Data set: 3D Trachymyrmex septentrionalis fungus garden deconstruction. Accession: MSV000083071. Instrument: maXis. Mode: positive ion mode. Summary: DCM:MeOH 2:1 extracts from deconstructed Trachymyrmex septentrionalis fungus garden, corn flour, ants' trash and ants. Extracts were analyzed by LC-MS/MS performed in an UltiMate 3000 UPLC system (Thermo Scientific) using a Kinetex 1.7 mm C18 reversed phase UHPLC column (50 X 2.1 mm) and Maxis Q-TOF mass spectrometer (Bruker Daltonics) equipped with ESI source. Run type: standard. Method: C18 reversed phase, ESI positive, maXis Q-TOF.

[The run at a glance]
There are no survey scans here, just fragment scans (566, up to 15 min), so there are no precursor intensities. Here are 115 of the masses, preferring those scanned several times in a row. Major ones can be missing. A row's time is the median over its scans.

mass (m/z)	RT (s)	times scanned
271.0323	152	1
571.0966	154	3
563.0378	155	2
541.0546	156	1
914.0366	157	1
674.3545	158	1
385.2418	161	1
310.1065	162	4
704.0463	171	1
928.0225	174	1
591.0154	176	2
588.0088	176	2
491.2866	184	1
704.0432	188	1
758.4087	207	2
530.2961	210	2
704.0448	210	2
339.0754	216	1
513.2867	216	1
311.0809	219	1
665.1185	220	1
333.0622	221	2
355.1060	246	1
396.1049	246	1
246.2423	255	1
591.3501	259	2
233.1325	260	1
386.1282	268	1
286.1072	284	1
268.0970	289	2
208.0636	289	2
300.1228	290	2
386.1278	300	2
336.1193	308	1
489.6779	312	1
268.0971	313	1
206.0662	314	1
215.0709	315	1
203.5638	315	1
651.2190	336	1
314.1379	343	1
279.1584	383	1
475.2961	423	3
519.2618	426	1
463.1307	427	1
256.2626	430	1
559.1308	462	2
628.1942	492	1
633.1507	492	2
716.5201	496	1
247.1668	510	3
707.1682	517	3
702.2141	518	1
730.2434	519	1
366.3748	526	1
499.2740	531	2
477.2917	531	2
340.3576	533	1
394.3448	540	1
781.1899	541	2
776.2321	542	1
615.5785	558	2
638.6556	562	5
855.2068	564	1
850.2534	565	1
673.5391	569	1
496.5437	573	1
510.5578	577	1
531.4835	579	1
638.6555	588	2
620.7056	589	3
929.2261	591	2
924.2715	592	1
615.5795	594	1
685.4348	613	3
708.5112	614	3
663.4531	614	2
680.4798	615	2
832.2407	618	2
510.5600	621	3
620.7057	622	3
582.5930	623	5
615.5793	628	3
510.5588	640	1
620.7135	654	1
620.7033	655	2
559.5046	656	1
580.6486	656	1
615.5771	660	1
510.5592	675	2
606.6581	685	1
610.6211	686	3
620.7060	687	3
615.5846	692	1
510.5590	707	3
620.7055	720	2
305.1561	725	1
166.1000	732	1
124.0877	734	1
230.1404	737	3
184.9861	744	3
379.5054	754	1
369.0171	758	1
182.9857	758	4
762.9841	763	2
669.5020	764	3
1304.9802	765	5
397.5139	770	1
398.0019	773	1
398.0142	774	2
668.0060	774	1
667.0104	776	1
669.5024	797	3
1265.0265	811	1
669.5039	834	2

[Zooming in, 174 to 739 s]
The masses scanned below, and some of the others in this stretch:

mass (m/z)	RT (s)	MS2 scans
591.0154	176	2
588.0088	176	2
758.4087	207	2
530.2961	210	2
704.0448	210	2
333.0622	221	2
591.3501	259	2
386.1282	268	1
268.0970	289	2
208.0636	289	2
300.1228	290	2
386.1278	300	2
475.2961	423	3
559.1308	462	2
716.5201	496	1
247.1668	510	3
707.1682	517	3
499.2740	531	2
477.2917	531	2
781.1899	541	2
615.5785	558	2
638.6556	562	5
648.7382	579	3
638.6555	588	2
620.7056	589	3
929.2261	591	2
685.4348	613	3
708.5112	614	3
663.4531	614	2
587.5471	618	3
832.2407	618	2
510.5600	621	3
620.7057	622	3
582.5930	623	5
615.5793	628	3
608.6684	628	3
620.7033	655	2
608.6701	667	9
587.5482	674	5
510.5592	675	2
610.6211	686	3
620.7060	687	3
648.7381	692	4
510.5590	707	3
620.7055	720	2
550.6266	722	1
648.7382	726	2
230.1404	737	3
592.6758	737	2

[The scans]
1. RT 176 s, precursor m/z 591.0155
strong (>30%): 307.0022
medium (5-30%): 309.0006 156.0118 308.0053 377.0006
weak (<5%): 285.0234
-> Composition C20H18Cl2N8NaO4S2+; not identified further. Class: Benzene and substituted derivatives.

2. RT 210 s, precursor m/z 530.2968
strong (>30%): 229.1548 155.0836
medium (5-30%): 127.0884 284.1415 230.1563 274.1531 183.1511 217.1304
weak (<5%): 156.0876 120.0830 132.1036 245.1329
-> C27H40N5O6+; most likely C27H39N5O6 as [M+H]+. No structure assigned. Class: Polypeptides.
Chance of each structure for C27H39N5O6 [M+H]+: CCC(C)C(NC(=O)C1CCCN1C(=O)C(Cc1ccccc1)NC(=O)C1CCCN1C(=O)CN)C(=O)O 49%; CC(C)CC(NC(=O)C1CCCN1C(=O)C(Cc1ccccc1)NC(=O)C1CCCN1C(=O)CN)C(=O)O 21%; none of these 30%
Peaks: m/z 284.1415 C16H18N3O2+; m/z 274.1531 C10H20N5O4+; m/z 245.1329 C19H17+; m/z 229.1548 C11H21N2O3+; m/z 217.1304 C8H17N4O3+; m/z 183.1511 C10H19N2O+

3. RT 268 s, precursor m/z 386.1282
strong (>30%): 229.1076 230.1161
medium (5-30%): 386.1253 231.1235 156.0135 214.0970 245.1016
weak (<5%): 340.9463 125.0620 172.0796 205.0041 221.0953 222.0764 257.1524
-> C18H20N5O3S+; most likely C18H19N5O3S as [M+H]+. No structure assigned.

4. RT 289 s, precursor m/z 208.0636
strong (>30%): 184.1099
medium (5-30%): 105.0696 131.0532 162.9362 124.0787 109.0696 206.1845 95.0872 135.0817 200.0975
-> Low-mass fragments fit 105.0696 C8H9+.

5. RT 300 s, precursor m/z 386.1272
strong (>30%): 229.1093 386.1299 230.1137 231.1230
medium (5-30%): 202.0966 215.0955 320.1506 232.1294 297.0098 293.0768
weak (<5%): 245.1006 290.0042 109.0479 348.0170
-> C18H20N5O3S+; most likely C18H19N5O3S as [M+H]+. No structure assigned. Class: Benzene and substituted derivatives.
Chance of each structure for C18H19N5O3S [M+H]+: Nc1ccc(S(=O)(=O)Nc2nc3ccccc3nc2N2CCOCC2)cc1 11%; none of these 89%
Peaks: m/z 386.1299 C18H20N5O3S+ precursor; m/z 320.1506 C18H18N5O+ (H2O2S lost); m/z 293.0768 C17H13N2OS+ (CH7N3O2 lost); m/z 245.1006 C15H17OS+ (C3H3N5O2 lost); m/z 229.1093 C12H13N4O+ (C6H7NO2S lost); m/z 215.0955 C8H15N4OS+ (C10H5NO2 lost)

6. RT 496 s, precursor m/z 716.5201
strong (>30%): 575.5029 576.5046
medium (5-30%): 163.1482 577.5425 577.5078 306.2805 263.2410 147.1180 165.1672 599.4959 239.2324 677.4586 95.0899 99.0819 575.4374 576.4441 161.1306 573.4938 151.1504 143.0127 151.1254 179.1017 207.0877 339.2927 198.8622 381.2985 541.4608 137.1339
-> Level 3: PE 34:2 | C39H74NO8P | [M+H]+.
Peaks: m/z 576.4441 C31H63NO6P+ (C8H12O2 lost); m/z 575.5029 C37H67O4+ (C2H8NO4P lost); m/z 541.4608 C36H61O3+; m/z 306.2805 C20H36NO+; m/z 163.1482 C12H19+; m/z 147.1180 C11H15+; m/z 137.1339 C10H17+

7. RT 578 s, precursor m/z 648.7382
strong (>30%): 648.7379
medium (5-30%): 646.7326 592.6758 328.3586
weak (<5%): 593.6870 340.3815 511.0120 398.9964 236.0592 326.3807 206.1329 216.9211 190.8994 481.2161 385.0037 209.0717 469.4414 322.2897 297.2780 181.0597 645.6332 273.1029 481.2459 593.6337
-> Tentative composition C45H94N+. A better scan would help confirm this.

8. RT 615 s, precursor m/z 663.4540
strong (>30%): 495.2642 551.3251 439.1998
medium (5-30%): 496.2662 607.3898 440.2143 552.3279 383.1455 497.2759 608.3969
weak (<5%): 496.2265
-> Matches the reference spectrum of Tris(2,4-di-tert-butylphenyl)phosphate. Formula C42H63O4P, ion [M+H]+, structure CC(C)(C)c1ccc(OP(=O)(Oc2ccc(C(C)(C)C)cc2C(C)(C)C)Oc2ccc(C(C)(C)C)cc2C(C)(C)C)c(C(C)(C)C)c1. (Organic phosphoric acids and derivatives).
Peaks: m/z 607.3898 C38H56O4P+ (C4H8 lost); m/z 495.2642 C30H40O4P+ (C12H24 lost)

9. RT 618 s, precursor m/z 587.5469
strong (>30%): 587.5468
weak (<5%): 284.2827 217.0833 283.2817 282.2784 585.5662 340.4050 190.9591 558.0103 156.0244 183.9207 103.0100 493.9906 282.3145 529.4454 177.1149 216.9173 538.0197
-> Tentative composition C36H72N2NaO2+. Another ion of the same compound would help confirm this.

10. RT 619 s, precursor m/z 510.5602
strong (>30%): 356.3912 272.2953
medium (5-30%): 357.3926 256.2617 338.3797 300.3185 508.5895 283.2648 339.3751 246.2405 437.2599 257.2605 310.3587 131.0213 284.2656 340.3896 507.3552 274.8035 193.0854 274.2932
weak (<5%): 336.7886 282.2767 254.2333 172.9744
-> Composition C34H72NO+; not identified further.
Peaks: m/z 356.3912 C23H50NO+ (C11H22 lost); m/z 338.3797 C23H48N+ (C11H24O lost); m/z 272.2953 C17H38NO+

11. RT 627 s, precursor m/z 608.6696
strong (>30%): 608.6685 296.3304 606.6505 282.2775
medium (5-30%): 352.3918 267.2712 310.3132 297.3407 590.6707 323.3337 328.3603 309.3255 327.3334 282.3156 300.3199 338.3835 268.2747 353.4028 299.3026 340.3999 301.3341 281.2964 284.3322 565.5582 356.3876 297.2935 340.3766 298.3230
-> Tentative composition C41H86NO+. A better scan would help confirm this.

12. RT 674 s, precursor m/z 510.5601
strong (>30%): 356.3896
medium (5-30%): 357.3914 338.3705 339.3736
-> Tentative formulas, best first: C34H72NO+, score 0.21.

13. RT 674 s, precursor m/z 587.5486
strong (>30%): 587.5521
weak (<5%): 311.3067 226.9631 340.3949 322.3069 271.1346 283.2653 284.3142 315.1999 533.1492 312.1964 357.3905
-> Tentative composition C36H72N2NaO2+. Another ion of the same compound would help confirm this.

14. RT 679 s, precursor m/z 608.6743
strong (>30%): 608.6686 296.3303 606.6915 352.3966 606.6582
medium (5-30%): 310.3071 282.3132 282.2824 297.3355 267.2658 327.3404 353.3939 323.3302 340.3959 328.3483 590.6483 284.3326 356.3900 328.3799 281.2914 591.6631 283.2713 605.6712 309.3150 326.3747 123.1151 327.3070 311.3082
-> Tentative composition C41H86NO+. A better scan would help confirm this.

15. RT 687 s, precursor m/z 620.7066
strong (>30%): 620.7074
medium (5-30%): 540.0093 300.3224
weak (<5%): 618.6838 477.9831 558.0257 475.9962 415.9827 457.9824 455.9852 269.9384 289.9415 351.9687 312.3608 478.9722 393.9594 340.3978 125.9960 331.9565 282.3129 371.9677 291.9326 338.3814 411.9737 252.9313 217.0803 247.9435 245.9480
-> Likely inorganic or metal-containing ion. A better scan would help confirm this.

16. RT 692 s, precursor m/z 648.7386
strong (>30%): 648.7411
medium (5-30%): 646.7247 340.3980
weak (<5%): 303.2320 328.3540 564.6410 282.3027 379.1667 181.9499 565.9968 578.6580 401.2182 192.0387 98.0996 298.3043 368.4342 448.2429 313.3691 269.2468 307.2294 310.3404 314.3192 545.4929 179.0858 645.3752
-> Tentative composition C45H94N+.

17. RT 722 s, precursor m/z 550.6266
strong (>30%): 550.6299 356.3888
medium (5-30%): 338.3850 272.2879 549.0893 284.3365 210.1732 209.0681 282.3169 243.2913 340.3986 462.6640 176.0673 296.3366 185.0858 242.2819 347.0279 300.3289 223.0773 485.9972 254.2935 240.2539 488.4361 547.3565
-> Tentative composition C38H80N+.

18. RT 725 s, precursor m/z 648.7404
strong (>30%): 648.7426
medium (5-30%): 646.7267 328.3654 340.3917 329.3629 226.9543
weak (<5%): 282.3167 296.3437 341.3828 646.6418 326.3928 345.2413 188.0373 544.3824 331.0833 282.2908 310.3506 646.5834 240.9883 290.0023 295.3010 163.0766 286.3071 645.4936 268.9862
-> Tentative composition C45H94N+. A better scan would help confirm this.

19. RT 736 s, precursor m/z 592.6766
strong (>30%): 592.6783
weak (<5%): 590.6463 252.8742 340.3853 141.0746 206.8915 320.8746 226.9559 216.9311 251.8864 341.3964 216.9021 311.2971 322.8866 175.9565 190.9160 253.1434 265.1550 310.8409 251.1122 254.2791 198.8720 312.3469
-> Tentative composition C41H86N+. A better scan would help confirm this.

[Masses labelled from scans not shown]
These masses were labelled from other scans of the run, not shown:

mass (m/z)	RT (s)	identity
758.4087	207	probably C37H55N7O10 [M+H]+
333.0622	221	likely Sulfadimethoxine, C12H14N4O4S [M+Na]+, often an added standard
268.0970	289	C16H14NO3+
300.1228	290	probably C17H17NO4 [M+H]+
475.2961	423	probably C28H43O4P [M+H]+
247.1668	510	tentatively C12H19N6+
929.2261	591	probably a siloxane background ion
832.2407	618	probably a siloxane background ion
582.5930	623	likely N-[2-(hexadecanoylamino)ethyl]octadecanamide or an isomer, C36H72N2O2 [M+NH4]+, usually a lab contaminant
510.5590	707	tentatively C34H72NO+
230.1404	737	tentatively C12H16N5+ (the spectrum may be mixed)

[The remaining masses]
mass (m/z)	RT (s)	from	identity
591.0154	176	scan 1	C20H18Cl2N8NaO4S2+
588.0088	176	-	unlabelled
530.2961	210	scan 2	probably C27H39N5O6 [M+H]+
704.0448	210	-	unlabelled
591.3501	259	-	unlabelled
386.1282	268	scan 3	probably C18H19N5O3S [M+H]+
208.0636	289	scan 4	unlabelled
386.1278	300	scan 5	probably C18H19N5O3S [M+H]+
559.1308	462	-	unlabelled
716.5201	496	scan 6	PE 34:2, C39H74NO8P [M+H]+
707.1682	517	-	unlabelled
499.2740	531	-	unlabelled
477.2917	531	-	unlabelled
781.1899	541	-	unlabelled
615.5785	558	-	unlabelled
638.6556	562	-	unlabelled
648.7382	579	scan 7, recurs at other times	tentatively C45H94N+ (perhaps background, or a peak's tail)
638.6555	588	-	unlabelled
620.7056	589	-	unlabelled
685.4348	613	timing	probably [M+Na]+ of the molecule that gives 663.4531 (putatively Tris(2,4-di-tert-butylphenyl)phosphate), usually a lab contaminant
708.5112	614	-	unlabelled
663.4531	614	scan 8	putatively Tris(2,4-di-tert-butylphenyl)phosphate, C42H63O4P [M+H]+, usually a lab contaminant
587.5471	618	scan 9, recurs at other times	tentatively C36H72N2NaO2+ (perhaps background, or a peak's tail)
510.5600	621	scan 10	C34H72NO+
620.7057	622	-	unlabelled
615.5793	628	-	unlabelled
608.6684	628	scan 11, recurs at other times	tentatively C41H86NO+ (perhaps background, or a peak's tail)
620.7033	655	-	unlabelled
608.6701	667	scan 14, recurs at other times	tentatively C41H86NO+ (perhaps background, or a peak's tail)
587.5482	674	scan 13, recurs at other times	tentatively C36H72N2NaO2+ (perhaps background, or a peak's tail)
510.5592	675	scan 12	unlabelled
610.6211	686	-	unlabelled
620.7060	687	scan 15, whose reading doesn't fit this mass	unlabelled
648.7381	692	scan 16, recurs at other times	tentatively C45H94N+ (perhaps background, or a peak's tail)
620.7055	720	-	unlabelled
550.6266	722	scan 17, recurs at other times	tentatively C38H80N+ (perhaps background, or a peak's tail)
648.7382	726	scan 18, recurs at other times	tentatively C45H94N+ (perhaps background, or a peak's tail)
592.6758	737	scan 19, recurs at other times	tentatively C41H86N+ (perhaps background, or a peak's tail)

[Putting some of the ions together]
- At 614 s, 2 masses probably come from one molecule, putatively Tris(2,4-di-tert-butylphenyl)phosphate (C42H63O4P), usually a lab contaminant: 663.4531 [M+H]+ and 685.4348 [M+Na]+.